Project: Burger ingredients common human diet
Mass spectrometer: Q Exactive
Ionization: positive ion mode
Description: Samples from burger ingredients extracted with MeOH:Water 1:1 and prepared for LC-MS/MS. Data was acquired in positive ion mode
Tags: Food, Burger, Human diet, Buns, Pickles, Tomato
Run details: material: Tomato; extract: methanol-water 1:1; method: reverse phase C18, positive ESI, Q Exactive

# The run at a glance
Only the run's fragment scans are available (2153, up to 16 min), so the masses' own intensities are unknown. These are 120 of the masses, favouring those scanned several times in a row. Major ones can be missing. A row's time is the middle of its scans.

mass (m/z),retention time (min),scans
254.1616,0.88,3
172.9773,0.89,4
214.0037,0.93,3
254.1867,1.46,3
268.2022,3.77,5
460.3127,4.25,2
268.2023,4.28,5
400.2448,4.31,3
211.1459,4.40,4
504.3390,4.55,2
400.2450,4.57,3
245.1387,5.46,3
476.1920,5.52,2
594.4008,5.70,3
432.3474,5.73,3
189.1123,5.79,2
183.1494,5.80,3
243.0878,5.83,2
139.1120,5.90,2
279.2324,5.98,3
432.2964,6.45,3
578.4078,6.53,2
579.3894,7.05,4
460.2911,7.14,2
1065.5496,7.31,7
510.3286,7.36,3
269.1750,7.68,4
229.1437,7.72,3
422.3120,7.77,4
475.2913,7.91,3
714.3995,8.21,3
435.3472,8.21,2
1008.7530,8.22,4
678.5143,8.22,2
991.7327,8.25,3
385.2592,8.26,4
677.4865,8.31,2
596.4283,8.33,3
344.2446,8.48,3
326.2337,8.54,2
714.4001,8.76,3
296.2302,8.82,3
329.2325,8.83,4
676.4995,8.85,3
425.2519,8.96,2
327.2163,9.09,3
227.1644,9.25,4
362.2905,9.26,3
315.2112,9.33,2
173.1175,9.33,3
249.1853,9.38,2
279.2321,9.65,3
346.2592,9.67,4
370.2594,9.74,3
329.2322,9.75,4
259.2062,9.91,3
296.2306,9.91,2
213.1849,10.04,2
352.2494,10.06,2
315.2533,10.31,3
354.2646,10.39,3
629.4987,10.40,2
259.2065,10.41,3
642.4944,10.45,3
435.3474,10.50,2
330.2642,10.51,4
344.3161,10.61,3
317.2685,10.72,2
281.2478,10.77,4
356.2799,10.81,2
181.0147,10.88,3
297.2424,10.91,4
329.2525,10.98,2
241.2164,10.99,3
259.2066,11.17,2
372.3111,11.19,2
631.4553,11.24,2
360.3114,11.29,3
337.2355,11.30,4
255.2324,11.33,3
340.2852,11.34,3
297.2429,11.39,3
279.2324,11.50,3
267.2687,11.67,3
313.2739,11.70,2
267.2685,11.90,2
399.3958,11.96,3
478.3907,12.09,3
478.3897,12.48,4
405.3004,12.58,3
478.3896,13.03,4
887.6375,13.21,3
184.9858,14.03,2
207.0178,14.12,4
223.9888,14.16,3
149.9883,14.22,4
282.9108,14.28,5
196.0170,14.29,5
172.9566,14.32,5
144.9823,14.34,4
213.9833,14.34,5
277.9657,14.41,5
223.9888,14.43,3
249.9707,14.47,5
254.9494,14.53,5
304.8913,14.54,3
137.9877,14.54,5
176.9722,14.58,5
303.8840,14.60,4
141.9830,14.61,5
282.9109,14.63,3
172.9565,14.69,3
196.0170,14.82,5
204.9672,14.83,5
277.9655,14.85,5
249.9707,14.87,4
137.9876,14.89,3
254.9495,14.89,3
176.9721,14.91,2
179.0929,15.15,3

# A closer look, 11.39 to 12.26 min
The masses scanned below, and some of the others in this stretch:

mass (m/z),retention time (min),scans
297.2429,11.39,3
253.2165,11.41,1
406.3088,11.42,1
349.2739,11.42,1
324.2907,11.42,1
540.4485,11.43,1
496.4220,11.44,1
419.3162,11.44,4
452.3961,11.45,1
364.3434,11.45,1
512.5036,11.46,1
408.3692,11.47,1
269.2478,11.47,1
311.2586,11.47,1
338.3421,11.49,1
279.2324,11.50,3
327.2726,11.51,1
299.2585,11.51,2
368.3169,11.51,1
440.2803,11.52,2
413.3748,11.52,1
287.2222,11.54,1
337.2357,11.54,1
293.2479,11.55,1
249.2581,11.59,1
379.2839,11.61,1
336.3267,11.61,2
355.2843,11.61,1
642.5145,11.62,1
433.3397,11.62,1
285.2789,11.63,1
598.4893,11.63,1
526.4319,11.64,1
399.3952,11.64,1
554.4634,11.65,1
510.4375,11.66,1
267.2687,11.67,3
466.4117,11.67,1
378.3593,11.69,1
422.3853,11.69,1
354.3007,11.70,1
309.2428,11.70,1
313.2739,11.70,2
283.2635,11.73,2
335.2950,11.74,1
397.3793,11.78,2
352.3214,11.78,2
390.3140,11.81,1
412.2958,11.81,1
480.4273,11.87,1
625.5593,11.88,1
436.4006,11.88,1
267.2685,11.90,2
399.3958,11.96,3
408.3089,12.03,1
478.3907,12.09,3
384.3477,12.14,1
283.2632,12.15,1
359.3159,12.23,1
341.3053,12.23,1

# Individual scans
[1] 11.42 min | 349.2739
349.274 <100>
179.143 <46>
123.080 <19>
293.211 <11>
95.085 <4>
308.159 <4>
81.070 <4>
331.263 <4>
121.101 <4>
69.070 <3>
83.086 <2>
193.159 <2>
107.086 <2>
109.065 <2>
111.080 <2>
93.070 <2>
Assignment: Composition C22H37O3+; not identified further. Estimated probability 1.00.
Assigned peaks: 349.274 C22H37O3+ (precursor) | 331.263 C22H35O2+ (H2O lost) | 293.211 C18H29O3+ (C4H8 lost) | 193.159 C13H21O+ | 179.143 C12H19O+ | 123.080 C8H11O+ | 111.080 C7H11O+ | 109.065 C7H9O+ | 107.086 C8H11+ | 95.085 C7H11+ | 93.070 C7H9+ | 83.086 C6H11+ | 81.070 C6H9+ | 69.070 C5H9+

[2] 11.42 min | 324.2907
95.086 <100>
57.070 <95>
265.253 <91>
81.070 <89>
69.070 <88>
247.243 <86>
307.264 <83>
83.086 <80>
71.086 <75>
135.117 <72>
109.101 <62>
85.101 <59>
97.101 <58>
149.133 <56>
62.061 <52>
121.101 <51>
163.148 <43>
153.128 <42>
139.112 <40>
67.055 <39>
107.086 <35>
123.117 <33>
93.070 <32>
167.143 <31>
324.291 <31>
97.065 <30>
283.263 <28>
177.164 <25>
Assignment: NAE 18:2, C20H37NO2, [M+H]+; N-acylethanolamine by its class-specific fragments. The chain is known only by its carbons and double bonds.
Assigned peaks: 324.291 C20H38NO2+ (precursor) | 307.264 C20H35O2+ (NH3 lost) | 283.263 C18H35O2+ (C2H3N lost) | 265.253 C18H33O+ (C2H5NO lost) | 247.243 C18H31+ (C2H7NO2 lost) | 177.164 C13H21+ | 167.143 C11H19O+ | 163.148 C12H19+ | 153.128 C10H17O+ | 149.133 C11H17+ | 139.112 C9H15O+ | 135.117 C10H15+ | 123.117 C9H15+ | 109.101 C8H13+ | 107.086 C8H11+ | 97.101 C7H13+ | 97.065 C6H9O+ | 95.086 C7H11+ | 93.070 C7H9+ | 85.101 C6H13+ | 83.086 C6H11+ | 81.070 C6H9+ | 71.086 C5H11+ | 69.070 C5H9+ | 67.055 C5H7+ | 62.061 C2H8NO+ | 57.070 C4H9+

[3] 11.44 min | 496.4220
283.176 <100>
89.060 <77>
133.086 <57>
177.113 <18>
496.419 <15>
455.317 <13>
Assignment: Ion C26H58NO7+, likely [M+NH4]+ of C26H54O7; structure open. Estimated probability 0.91.
Assigned peaks: 496.419 C26H58NO7+ (precursor) | 283.176 C12H27O7+

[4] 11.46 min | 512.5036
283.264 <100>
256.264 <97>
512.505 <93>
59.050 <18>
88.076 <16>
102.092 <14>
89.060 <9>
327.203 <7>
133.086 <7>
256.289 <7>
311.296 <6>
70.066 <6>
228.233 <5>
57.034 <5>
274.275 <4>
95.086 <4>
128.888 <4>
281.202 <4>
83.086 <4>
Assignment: Composition C32H66NO3+; not identified further. Estimated probability 0.99.
Assigned peaks: 512.505 C32H66NO3+ (precursor) | 311.296 C20H39O2+ | 283.264 C18H35O2+ | 256.264 C16H34NO+ | 228.233 C14H30NO+ | 102.092 C5H12NO+ | 95.086 C7H11+ | 88.076 C4H10NO+ | 83.086 C6H11+ | 70.066 C4H8N+ | 59.050 C3H7O+ | 57.034 C3H5O+

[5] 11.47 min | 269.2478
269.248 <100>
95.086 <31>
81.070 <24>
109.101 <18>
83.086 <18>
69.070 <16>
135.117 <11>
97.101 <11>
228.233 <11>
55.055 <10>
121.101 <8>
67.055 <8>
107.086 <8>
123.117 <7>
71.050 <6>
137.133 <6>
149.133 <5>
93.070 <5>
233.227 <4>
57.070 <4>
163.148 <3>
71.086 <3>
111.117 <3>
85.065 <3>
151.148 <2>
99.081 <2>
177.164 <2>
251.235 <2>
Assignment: Composition C17H33O2+; not identified further. Estimated probability 1.00.
Assigned peaks: 269.248 C17H33O2+ (precursor) | 233.227 C17H29+ (2 H2O lost) | 151.148 C11H19+ | 137.133 C10H17+ | 135.117 C10H15+ | 123.117 C9H15+ | 111.117 C8H15+ | 109.101 C8H13+ | 107.086 C8H11+ | 99.081 C6H11O+ | 97.101 C7H13+ | 95.086 C7H11+ | 93.070 C7H9+ | 85.065 C5H9O+ | 83.086 C6H11+ | 81.070 C6H9+ | 71.086 C5H11+ | 71.050 C4H7O+ | 69.070 C5H9+ | 67.055 C5H7+ | 57.070 C4H9+ | 55.055 C4H7+

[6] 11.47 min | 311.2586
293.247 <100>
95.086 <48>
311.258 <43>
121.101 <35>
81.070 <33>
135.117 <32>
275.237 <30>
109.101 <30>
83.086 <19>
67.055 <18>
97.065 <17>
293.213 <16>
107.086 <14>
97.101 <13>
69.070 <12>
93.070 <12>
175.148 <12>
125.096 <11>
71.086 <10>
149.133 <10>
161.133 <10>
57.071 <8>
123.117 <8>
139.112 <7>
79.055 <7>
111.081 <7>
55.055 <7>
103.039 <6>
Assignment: Composition C19H35O3+; not identified further. Estimated probability 1.00.
Assigned peaks: 311.258 C19H35O3+ (precursor) | 293.247 C19H33O2+ (H2O lost) | 275.237 C19H31O+ (2 H2O lost) | 161.133 C12H17+ | 149.133 C11H17+ | 139.112 C9H15O+ | 135.117 C10H15+ | 125.096 C8H13O+ | 123.117 C9H15+ | 111.081 C7H11O+ | 109.101 C8H13+ | 107.086 C8H11+ | 103.039 C4H7O3+ | 97.101 C7H13+ | 97.065 C6H9O+ | 95.086 C7H11+ | 93.070 C7H9+ | 83.086 C6H11+ | 81.070 C6H9+ | 79.055 C6H7+ | 71.086 C5H11+ | 69.070 C5H9+ | 67.055 C5H7+ | 57.071 C4H9+ | 55.055 C4H7+

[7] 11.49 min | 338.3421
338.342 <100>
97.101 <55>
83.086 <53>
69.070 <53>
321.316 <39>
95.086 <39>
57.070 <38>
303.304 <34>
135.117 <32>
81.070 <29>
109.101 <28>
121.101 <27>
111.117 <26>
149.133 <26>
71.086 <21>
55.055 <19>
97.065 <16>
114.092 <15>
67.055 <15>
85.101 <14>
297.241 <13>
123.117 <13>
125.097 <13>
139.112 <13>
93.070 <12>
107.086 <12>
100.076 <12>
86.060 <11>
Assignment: Lipid FA 22:1 amide (C22H43NO, [M+H]+), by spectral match.
Assigned peaks: 338.342 C22H44NO+ (precursor) | 321.316 C22H41O+ (NH3 lost) | 303.304 C22H39+ (H2O + NH3 lost) | 149.133 C11H17+ | 139.112 C9H15O+ | 135.117 C10H15+ | 123.117 C9H15+ | 114.092 C6H12NO+ | 111.117 C8H15+ | 109.101 C8H13+ | 107.086 C8H11+ | 100.076 C5H10NO+ | 97.101 C7H13+ | 97.065 C6H9O+ | 95.086 C7H11+ | 93.070 C7H9+ | 86.060 C4H8NO+ | 85.101 C6H13+ | 83.086 C6H11+ | 81.070 C6H9+ | 71.086 C5H11+ | 69.070 C5H9+ | 67.055 C5H7+ | 57.070 C4H9+ | 55.055 C4H7+

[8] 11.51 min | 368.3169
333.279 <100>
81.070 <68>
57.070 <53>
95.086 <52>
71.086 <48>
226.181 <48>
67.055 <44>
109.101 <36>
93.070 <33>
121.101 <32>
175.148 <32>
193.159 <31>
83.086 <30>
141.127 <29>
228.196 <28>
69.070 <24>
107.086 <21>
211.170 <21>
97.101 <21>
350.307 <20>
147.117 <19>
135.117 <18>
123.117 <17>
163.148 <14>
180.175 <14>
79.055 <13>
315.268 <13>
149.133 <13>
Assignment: Composition C22H42NO3+; not identified further. Estimated probability 1.00.
Assigned peaks: 350.307 C22H40NO2+ (H2O lost) | 333.279 C22H37O2+ (H2O + NH3 lost) | 315.268 C22H35O+ (2 H2O + NH3 lost) | 228.196 C13H26NO2+ | 226.181 C13H24NO2+ | 211.170 C13H23O2+ | 193.159 C13H21O+ | 180.175 C12H22N+ | 175.148 C13H19+ | 163.148 C12H19+ | 149.133 C11H17+ | 147.117 C11H15+ | 141.127 C9H17O+ | 135.117 C10H15+ | 123.117 C9H15+ | 109.101 C8H13+ | 107.086 C8H11+ | 97.101 C7H13+ | 95.086 C7H11+ | 93.070 C7H9+ | 83.086 C6H11+ | 81.070 C6H9+ | 79.055 C6H7+ | 71.086 C5H11+ | 69.070 C5H9+ | 67.055 C5H7+ | 57.070 C4H9+

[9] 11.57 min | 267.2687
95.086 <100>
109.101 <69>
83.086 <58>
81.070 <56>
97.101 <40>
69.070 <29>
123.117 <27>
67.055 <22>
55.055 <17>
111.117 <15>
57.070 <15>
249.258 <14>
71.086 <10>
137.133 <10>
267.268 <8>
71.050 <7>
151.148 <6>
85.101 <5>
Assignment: Tentatively the lipid FOH 18:2 (C18H34O, [M+H]+). Estimated probability 0.53.
Assigned peaks: 267.268 C18H35O+ (precursor) | 249.258 C18H33+ (H2O lost) | 151.148 C11H19+ | 137.133 C10H17+ | 123.117 C9H15+ | 111.117 C8H15+ | 109.101 C8H13+ | 97.101 C7H13+ | 95.086 C7H11+ | 85.101 C6H13+ | 83.086 C6H11+ | 81.070 C6H9+ | 71.086 C5H11+ | 71.050 C4H7O+ | 69.070 C5H9+ | 67.055 C5H7+ | 57.070 C4H9+ | 55.055 C4H7+

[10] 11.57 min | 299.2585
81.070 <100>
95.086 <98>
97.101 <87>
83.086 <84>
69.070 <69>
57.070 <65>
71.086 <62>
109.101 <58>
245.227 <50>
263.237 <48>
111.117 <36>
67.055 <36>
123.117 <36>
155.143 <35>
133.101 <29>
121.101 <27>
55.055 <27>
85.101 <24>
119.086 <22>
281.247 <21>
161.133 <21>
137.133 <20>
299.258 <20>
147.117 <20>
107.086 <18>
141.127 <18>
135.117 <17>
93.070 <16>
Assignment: Composition C18H35O3+; not identified further. Estimated probability 1.00.
Assigned peaks: 299.258 C18H35O3+ (precursor) | 281.247 C18H33O2+ (H2O lost) | 263.237 C18H31O+ (2 H2O lost) | 245.227 C18H29+ (3 H2O lost) | 161.133 C12H17+ | 155.143 C10H19O+ | 147.117 C11H15+ | 141.127 C9H17O+ | 137.133 C10H17+ | 135.117 C10H15+ | 133.101 C10H13+ | 123.117 C9H15+ | 119.086 C9H11+ | 111.117 C8H15+ | 109.101 C8H13+ | 107.086 C8H11+ | 97.101 C7H13+ | 95.086 C7H11+ | 93.070 C7H9+ | 85.101 C6H13+ | 83.086 C6H11+ | 81.070 C6H9+ | 71.086 C5H11+ | 69.070 C5H9+ | 67.055 C5H7+ | 57.070 C4H9+ | 55.055 C4H7+

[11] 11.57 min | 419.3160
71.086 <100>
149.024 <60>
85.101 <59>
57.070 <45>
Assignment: Formula C26H42O4 ([M+H]+), rings plus double bonds: 6. No structure assigned.
Assigned peaks: 149.024 C8H5O3+ | 85.101 C6H13+ | 71.086 C5H11+ | 57.070 C4H9+

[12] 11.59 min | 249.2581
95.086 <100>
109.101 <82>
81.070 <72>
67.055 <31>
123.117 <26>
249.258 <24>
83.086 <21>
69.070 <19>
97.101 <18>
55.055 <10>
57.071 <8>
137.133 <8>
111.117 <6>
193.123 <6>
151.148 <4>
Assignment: Comes out with scan 9, and together they fit one molecule, C18H34O, as [M+H]+ there and [M+H-H2O]+ here. That would make the ion C18H33+.
Assigned peaks: 249.258 C18H33+ (precursor) | 151.148 C11H19+ (C7H14 lost) | 137.133 C10H17+ | 123.117 C9H15+ | 111.117 C8H15+ | 109.101 C8H13+ | 97.101 C7H13+ | 95.086 C7H11+ | 83.086 C6H11+ | 81.070 C6H9+ | 69.070 C5H9+ | 67.055 C5H7+ | 57.071 C4H9+ | 55.055 C4H7+

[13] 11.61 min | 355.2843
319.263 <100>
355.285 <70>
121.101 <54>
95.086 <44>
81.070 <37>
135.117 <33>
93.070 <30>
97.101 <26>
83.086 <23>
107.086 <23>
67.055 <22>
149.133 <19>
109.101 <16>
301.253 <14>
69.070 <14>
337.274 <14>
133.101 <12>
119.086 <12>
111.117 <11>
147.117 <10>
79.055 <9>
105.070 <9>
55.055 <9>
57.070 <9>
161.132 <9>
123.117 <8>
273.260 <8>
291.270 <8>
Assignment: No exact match. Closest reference: Nephrosteranic acid, CCCCCCCCCCCC1OC(=O)C(C)C1C(=O)O ([M+H]+ 299.2217), shifted by +56.0626 (+C4H8). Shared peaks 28, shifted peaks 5. Ion C21H39O4+, neutral C21H38O4. Suggests C4H8 more (longer chain). Treat the relationship as a lead only.
Assigned peaks: 355.285 C21H39O4+ (precursor) | 337.274 C21H37O3+ (H2O lost) | 319.263 C21H35O2+ (2 H2O lost) | 161.132 C12H17+ | 149.133 C11H17+ | 147.117 C11H15+ | 135.117 C10H15+ | 133.101 C10H13+ | 123.117 C9H15+ | 119.086 C9H11+ | 111.117 C8H15+ | 109.101 C8H13+ | 107.086 C8H11+ | 105.070 C8H9+ | 97.101 C7H13+ | 95.086 C7H11+ | 93.070 C7H9+ | 83.086 C6H11+ | 81.070 C6H9+ | 79.055 C6H7+ | 69.070 C5H9+ | 67.055 C5H7+ | 57.070 C4H9+ | 55.055 C4H7+

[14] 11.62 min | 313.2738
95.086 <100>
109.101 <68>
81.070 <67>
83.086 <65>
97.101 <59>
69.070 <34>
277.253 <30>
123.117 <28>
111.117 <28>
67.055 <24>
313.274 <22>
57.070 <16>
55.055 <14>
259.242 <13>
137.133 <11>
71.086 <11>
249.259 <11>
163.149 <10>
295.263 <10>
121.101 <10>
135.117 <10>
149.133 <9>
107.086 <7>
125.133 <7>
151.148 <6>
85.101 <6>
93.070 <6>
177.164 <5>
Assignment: Composition C19H37O3+; not identified further. Estimated probability 1.00. Likely class: Fatty Acyls.
Assigned peaks: 313.274 C19H37O3+ (precursor) | 277.253 C19H33O+ (2 H2O lost) | 259.242 C19H31+ (3 H2O lost) | 249.259 C18H33+ (CH2O2 + H2O lost) | 163.149 C12H19+ | 151.148 C11H19+ | 149.133 C11H17+ | 137.133 C10H17+ | 135.117 C10H15+ | 125.133 C9H17+ | 123.117 C9H15+ | 111.117 C8H15+ | 109.101 C8H13+ | 107.086 C8H11+ | 97.101 C7H13+ | 95.086 C7H11+ | 93.070 C7H9+ | 85.101 C6H13+ | 83.086 C6H11+ | 81.070 C6H9+ | 71.086 C5H11+ | 69.070 C5H9+ | 67.055 C5H7+ | 57.070 C4H9+ | 55.055 C4H7+

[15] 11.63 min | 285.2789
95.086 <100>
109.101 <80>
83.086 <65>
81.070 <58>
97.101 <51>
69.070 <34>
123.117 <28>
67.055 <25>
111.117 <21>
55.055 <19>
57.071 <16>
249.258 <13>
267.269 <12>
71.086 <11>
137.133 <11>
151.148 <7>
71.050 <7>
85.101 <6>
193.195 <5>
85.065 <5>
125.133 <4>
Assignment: Composition C18H37O2+; not identified further. Estimated probability 1.00. Likely class: Fatty Acyls.
Assigned peaks: 267.269 C18H35O+ (H2O lost) | 249.258 C18H33+ (2 H2O lost) | 151.148 C11H19+ | 137.133 C10H17+ | 125.133 C9H17+ | 123.117 C9H15+ | 111.117 C8H15+ | 109.101 C8H13+ | 97.101 C7H13+ | 95.086 C7H11+ | 85.101 C6H13+ | 85.065 C5H9O+ | 83.086 C6H11+ | 81.070 C6H9+ | 71.086 C5H11+ | 71.050 C4H7O+ | 69.070 C5H9+ | 67.055 C5H7+ | 57.071 C4H9+ | 55.055 C4H7+

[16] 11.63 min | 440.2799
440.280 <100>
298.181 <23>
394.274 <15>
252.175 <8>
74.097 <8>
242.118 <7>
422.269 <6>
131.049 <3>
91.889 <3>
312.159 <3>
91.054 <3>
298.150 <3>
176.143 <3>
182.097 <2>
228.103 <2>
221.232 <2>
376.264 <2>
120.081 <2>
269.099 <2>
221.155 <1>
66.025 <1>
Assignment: Composition C27H38NO4+; not identified further. Estimated probability 0.98.
Assigned peaks: 440.280 C27H38NO4+ (precursor) | 422.269 C27H36NO3+ (H2O lost) | 394.274 C26H36NO2+ (CH2O2 lost) | 376.264 C26H34NO+ (CH2O2 + H2O lost) | 312.159 C19H22NO3+ | 298.181 C19H24NO2+ | 252.175 C18H22N+ | 242.118 C15H16NO2+ | 228.103 C14H14NO2+ | 221.155 C14H21O2+ | 182.097 C13H12N+ | 176.143 C12H18N+ | 131.049 C9H7O+ | 120.081 C8H10N+ | 91.054 C7H7+ | 74.097 C4H12N+

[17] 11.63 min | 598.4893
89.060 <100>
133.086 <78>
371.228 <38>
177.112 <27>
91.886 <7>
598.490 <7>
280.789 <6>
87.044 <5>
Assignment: Ion C31H68NO9+, likely [M+NH4]+ of C31H64O9; structure open. Estimated probability 0.93.
Assigned peaks: 598.490 C31H68NO9+ (precursor) | 371.228 C16H35O9+ | 87.044 C4H7O2+
Candidates for C31H64O9 [M+NH4]+, with the chance of each: 0.26 CCCCCCCCCCCCCCCOCCOCCOCCOCCOCCOCCOCCOCCO | 0.05 CCCCCCCCCCCCCC(C)OCCOCCOCCOCCOCCOCCOCCOCCO (in silico) | 0.04 CC(C)CCCC(C)CCCC(C)CCOCCOCCOCCOCCOCCOCCOCCOCCO | 0.65 not listed

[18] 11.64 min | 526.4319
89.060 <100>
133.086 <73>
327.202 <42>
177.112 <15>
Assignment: Ion C27H60NO8+, likely [M+NH4]+ of C27H56O8; structure open. Estimated probability 0.98.
Assigned peaks: 327.202 C14H31O8+
Candidates for C27H56O8 [M+NH4]+, with the chance of each: 0.19 CCCCCCCCCCCCCOCCOCCOCCOCCOCCOCCOCCO | 0.10 CCCCCCCCCCCC(C)OCCOCCOCCOCCOCCOCCOCCO (in silico) | 0.71 not listed

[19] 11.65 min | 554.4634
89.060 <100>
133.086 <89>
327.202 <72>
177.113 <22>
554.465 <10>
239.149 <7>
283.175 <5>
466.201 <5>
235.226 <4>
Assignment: Ion C29H64NO8+, likely [M+NH4]+ of C29H60O8; structure open. Estimated probability 0.99.
Assigned peaks: 554.465 C29H64NO8+ (precursor) | 327.202 C14H31O8+ | 283.175 C12H27O7+ | 239.149 C10H23O6+
Candidates for C29H60O8 [M+NH4]+, with the chance of each: 0.24 CCCCCCCCCCCCCCCOCCOCCOCCOCCOCCOCCOCCO | 0.06 CCCCCCCCCCCCCC(C)OCCOCCOCCOCCOCCOCCOCCO (in silico) | 0.70 not listed

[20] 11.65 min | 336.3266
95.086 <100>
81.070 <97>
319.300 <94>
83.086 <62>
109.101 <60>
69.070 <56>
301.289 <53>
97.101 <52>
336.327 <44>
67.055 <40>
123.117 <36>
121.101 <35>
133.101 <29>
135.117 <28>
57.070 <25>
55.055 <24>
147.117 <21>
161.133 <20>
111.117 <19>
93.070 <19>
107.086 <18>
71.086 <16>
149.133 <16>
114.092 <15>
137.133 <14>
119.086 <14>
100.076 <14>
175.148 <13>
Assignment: Composition C22H42NO+; not identified further. Estimated probability 0.99.
Assigned peaks: 336.327 C22H42NO+ (precursor) | 319.300 C22H39O+ (NH3 lost) | 301.289 C22H37+ (H2O + NH3 lost) | 175.148 C13H19+ | 161.133 C12H17+ | 149.133 C11H17+ | 147.117 C11H15+ | 137.133 C10H17+ | 135.117 C10H15+ | 133.101 C10H13+ | 123.117 C9H15+ | 119.086 C9H11+ | 114.092 C6H12NO+ | 111.117 C8H15+ | 109.101 C8H13+ | 107.086 C8H11+ | 100.076 C5H10NO+ | 97.101 C7H13+ | 95.086 C7H11+ | 93.070 C7H9+ | 83.086 C6H11+ | 81.070 C6H9+ | 71.086 C5H11+ | 69.070 C5H9+ | 67.055 C5H7+ | 57.070 C4H9+ | 55.055 C4H7+

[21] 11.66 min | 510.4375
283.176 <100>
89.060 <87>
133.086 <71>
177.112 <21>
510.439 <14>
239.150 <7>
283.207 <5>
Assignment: Ion C27H60NO7+, likely [M+NH4]+ of C27H56O7; structure open. Estimated probability 0.96.
Assigned peaks: 510.439 C27H60NO7+ (precursor) | 283.176 C12H27O7+ | 239.150 C10H23O6+
Candidates for C27H56O7 [M+NH4]+, with the chance of each: 0.36 CCCCCCCCCCCCCCCOCCOCCOCCOCCOCCOCCO | 0.07 CCCCCCCCCCCCCC(C)OCCOCCOCCOCCOCCOCCO (in silico) | 0.57 not listed

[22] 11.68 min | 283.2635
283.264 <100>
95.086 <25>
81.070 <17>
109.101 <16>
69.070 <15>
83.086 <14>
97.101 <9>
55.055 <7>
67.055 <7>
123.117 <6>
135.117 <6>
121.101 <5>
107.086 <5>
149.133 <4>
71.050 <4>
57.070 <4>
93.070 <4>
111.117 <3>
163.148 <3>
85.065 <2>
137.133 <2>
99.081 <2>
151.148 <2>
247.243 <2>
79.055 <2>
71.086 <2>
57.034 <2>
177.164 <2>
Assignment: Ion C18H35O2+, likely [M+H]+ of C18H34O2; structure open. Estimated probability 0.82.
Assigned peaks: 283.264 C18H35O2+ (precursor) | 247.243 C18H31+ (2 H2O lost) | 151.148 C11H19+ | 149.133 C11H17+ | 137.133 C10H17+ | 135.117 C10H15+ | 123.117 C9H15+ | 111.117 C8H15+ | 109.101 C8H13+ | 107.086 C8H11+ | 99.081 C6H11O+ | 97.101 C7H13+ | 95.086 C7H11+ | 93.070 C7H9+ | 85.065 C5H9O+ | 83.086 C6H11+ | 81.070 C6H9+ | 79.055 C6H7+ | 71.086 C5H11+ | 71.050 C4H7O+ | 69.070 C5H9+ | 67.055 C5H7+ | 57.070 C4H9+ | 57.034 C3H5O+ | 55.055 C4H7+

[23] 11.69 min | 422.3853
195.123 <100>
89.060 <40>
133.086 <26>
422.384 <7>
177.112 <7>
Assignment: Ion C23H52NO5+, likely [M+NH4]+ of C23H48O5; structure open. Estimated probability 0.93.
Assigned peaks: 422.384 C23H52NO5+ (precursor) | 195.123 C8H19O5+
Candidates for C23H48O5 [M+NH4]+, with the chance of each: 0.48 2-[2-[2-(2-pentadecoxyethoxy)ethoxy]ethoxy]ethanol, CCCCCCCCCCCCCCCOCCOCCOCCOCCO | 0.52 not listed

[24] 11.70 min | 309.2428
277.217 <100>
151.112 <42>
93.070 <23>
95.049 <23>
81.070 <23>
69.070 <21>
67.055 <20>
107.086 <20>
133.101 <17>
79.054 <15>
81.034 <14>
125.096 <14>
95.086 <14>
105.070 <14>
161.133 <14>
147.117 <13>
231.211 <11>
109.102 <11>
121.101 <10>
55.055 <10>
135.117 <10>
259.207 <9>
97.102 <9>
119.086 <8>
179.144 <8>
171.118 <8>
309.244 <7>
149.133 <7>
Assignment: Composition C19H33O3+; not identified further. Estimated probability 1.00. Likely class: Fatty Acyls.
Assigned peaks: 309.244 C19H33O3+ (precursor) | 277.217 C18H29O2+ (CH4O lost) | 231.211 C17H27+ (C2H6O3 lost) | 179.144 C12H19O+ | 161.133 C12H17+ | 151.112 C10H15O+ | 149.133 C11H17+ | 147.117 C11H15+ | 135.117 C10H15+ | 133.101 C10H13+ | 125.096 C8H13O+ | 119.086 C9H11+ | 109.102 C8H13+ | 107.086 C8H11+ | 105.070 C8H9+ | 97.102 C7H13+ | 95.086 C7H11+ | 95.049 C6H7O+ | 93.070 C7H9+ | 81.070 C6H9+ | 81.034 C5H5O+ | 79.054 C6H7+ | 69.070 C5H9+ | 67.055 C5H7+ | 55.055 C4H7+

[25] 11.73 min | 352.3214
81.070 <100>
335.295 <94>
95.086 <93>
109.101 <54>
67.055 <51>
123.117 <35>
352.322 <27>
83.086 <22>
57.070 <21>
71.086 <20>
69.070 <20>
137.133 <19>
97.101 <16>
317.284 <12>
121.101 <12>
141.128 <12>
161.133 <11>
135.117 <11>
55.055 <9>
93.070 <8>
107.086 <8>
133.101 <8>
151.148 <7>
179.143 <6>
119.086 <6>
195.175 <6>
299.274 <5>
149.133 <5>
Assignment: Composition C22H42NO2+; not identified further. Estimated probability 1.00.
Assigned peaks: 352.322 C22H42NO2+ (precursor) | 335.295 C22H39O2+ (NH3 lost) | 317.284 C22H37O+ (H2O + NH3 lost) | 299.274 C22H35+ (2 H2O + NH3 lost) | 195.175 C13H23O+ | 179.143 C12H19O+ | 161.133 C12H17+ | 151.148 C11H19+ | 149.133 C11H17+ | 141.128 C9H17O+ | 137.133 C10H17+ | 135.117 C10H15+ | 133.101 C10H13+ | 123.117 C9H15+ | 119.086 C9H11+ | 109.101 C8H13+ | 107.086 C8H11+ | 97.101 C7H13+ | 95.086 C7H11+ | 93.070 C7H9+ | 83.086 C6H11+ | 81.070 C6H9+ | 71.086 C5H11+ | 69.070 C5H9+ | 67.055 C5H7+ | 57.070 C4H9+ | 55.055 C4H7+

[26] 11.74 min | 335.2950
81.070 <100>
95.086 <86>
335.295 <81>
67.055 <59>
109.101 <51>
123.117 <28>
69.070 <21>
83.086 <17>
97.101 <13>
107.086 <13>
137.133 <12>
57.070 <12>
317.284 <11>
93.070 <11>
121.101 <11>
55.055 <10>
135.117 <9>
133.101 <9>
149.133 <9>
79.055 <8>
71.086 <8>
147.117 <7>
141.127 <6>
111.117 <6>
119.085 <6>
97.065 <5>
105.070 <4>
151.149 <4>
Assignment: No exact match. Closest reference: FA 20:2;O ([M+H-H2O]+ 307.2632), shifted by +28.0313 (+C2H4). 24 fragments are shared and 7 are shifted. That gives C22H39O2+. Reads as C2H4 more (chain two carbons longer, or two methyls).
Assigned peaks: 335.295 C22H39O2+ (precursor) | 317.284 C22H37O+ (H2O lost) | 151.149 C11H19+ | 149.133 C11H17+ | 147.117 C11H15+ | 141.127 C9H17O+ | 137.133 C10H17+ | 135.117 C10H15+ | 133.101 C10H13+ | 123.117 C9H15+ | 119.085 C9H11+ | 111.117 C8H15+ | 109.101 C8H13+ | 107.086 C8H11+ | 105.070 C8H9+ | 97.101 C7H13+ | 97.065 C6H9O+ | 95.086 C7H11+ | 93.070 C7H9+ | 83.086 C6H11+ | 81.070 C6H9+ | 79.055 C6H7+ | 71.086 C5H11+ | 69.070 C5H9+ | 67.055 C5H7+ | 57.070 C4H9+ | 55.055 C4H7+

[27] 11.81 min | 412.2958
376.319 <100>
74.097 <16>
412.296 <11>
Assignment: Mass differences fit HCl to 376.319. By mass alone: 74.097 C4H12N+. No formula scored well. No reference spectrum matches.

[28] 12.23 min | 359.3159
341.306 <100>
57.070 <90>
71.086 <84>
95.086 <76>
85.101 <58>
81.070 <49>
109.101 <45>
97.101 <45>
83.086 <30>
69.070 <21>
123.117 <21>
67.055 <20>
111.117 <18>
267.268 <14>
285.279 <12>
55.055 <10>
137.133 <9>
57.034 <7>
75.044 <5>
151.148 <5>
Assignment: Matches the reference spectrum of MG 18:0: C21H42O4, ion [M+H]+. Branching and the place of the chain on the backbone are not determined.
Assigned peaks: 341.306 C21H41O3+ (H2O lost) | 285.279 C18H37O2+ (C3H6O2 lost) | 267.268 C18H35O+ (C3H8O3 lost) | 151.148 C11H19+ | 137.133 C10H17+ | 123.117 C9H15+ | 111.117 C8H15+ | 109.101 C8H13+ | 97.101 C7H13+ | 95.086 C7H11+ | 85.101 C6H13+ | 83.086 C6H11+ | 81.070 C6H9+ | 75.044 C3H7O2+ | 71.086 C5H11+ | 69.070 C5H9+ | 67.055 C5H7+ | 57.070 C4H9+ | 57.034 C3H5O+ | 55.055 C4H7+

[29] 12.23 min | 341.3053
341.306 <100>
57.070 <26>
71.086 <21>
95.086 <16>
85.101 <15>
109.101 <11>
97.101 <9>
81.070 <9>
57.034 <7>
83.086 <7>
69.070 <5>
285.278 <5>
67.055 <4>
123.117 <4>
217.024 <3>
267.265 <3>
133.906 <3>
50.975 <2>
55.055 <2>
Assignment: Comes out with scan 28, and the two masses fit one molecule, C21H42O4, as [M+H]+ there and [M+H-H2O]+ here. So this ion is probably C21H41O3+.
Assigned peaks: 341.306 C21H41O3+ (precursor) | 285.278 C18H37O2+ (C3H4O lost) | 123.117 C9H15+ | 109.101 C8H13+ | 97.101 C7H13+ | 95.086 C7H11+ | 85.101 C6H13+ | 83.086 C6H11+ | 81.070 C6H9+ | 71.086 C5H11+ | 69.070 C5H9+ | 67.055 C5H7+ | 57.070 C4H9+ | 57.034 C3H5O+ | 55.055 C4H7+

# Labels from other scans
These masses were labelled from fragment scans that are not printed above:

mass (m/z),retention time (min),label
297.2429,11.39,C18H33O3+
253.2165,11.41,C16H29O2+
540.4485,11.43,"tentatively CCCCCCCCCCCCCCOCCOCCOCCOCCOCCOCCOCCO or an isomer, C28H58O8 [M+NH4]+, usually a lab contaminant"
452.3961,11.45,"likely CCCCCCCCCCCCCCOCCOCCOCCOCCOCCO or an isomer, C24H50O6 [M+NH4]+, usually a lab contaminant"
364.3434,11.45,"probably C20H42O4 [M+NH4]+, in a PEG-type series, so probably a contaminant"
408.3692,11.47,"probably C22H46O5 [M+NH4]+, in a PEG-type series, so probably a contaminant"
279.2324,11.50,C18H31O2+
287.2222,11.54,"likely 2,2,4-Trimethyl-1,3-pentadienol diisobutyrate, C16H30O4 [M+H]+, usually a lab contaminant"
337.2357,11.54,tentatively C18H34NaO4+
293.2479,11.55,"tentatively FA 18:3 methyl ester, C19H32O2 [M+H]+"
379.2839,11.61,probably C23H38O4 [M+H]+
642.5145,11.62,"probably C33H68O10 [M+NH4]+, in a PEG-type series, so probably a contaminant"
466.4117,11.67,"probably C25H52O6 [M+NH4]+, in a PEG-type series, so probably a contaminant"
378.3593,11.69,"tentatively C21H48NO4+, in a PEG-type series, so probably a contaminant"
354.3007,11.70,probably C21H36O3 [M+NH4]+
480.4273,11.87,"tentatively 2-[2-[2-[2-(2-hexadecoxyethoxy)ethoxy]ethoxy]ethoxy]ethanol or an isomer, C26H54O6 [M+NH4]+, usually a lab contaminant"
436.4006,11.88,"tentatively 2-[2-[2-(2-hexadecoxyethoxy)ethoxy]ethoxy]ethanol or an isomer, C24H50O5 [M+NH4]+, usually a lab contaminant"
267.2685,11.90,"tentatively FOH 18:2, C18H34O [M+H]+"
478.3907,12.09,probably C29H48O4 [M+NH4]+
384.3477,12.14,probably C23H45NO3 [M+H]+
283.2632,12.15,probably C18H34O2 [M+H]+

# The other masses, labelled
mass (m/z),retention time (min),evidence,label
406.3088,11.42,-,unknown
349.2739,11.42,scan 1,C22H37O3+
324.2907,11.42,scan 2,"NAE 18:2, C20H37NO2 [M+H]+"
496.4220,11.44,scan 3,"probably C26H54O7 [M+NH4]+, in a PEG-type series, so probably a contaminant"
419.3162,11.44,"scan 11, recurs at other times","probably C26H42O4 [M+H]+ (perhaps background, or a peak's tail)"
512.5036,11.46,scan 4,C32H66NO3+
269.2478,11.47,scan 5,C17H33O2+
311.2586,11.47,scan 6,C19H35O3+
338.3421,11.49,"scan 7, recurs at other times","putatively FA 22:1 amide, C22H43NO [M+H]+, usually a lab contaminant (perhaps background, or a peak's tail)"
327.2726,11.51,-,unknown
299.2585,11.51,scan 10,C18H35O3+
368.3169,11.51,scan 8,C22H42NO3+
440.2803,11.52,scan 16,C27H38NO4+
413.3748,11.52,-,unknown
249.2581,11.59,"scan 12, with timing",probably [M+H-H2O]+ of the molecule that gives 267.2687 (tentatively FOH 18:2)
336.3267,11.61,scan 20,C22H42NO+
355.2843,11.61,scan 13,probably C21H38O4 [M+H]+
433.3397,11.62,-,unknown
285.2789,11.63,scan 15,C18H37O2+
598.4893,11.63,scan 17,"probably C31H64O9 [M+NH4]+, in a PEG-type series, so probably a contaminant"
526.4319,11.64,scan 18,probably C27H56O8 [M+NH4]+
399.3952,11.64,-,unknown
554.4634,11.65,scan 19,"probably C29H60O8 [M+NH4]+, in a PEG-type series, so probably a contaminant"
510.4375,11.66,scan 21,"probably C27H56O7 [M+NH4]+, in a PEG-type series, so probably a contaminant"
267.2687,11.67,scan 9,"tentatively FOH 18:2, C18H34O [M+H]+"
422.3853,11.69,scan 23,"probably C23H48O5 [M+NH4]+, in a PEG-type series, so probably a contaminant"
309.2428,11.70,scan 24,C19H33O3+
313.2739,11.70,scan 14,C19H37O3+
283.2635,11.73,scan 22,probably C18H34O2 [M+H]+
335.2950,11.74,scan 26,C22H39O2+
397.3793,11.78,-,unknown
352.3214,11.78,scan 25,C22H42NO2+
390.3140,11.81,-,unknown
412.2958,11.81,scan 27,unknown
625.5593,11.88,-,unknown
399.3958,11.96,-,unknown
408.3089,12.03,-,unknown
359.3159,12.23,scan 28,"putatively MG 18:0, C21H42O4 [M+H]+"
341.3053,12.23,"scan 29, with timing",probably [M+H-H2O]+ of the molecule that gives 359.3159 (putatively MG 18:0)

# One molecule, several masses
- At 11.67 min, 2 masses probably come from one molecule, tentatively FOH 18:2 (C18H34O): 267.2687 [M+H]+ and 249.2581 [M+H-H2O]+.
- At 12.23 min, 2 masses probably come from one molecule, putatively MG 18:0 (C21H42O4): 359.3159 [M+H]+ and 341.3053 [M+H-H2O]+.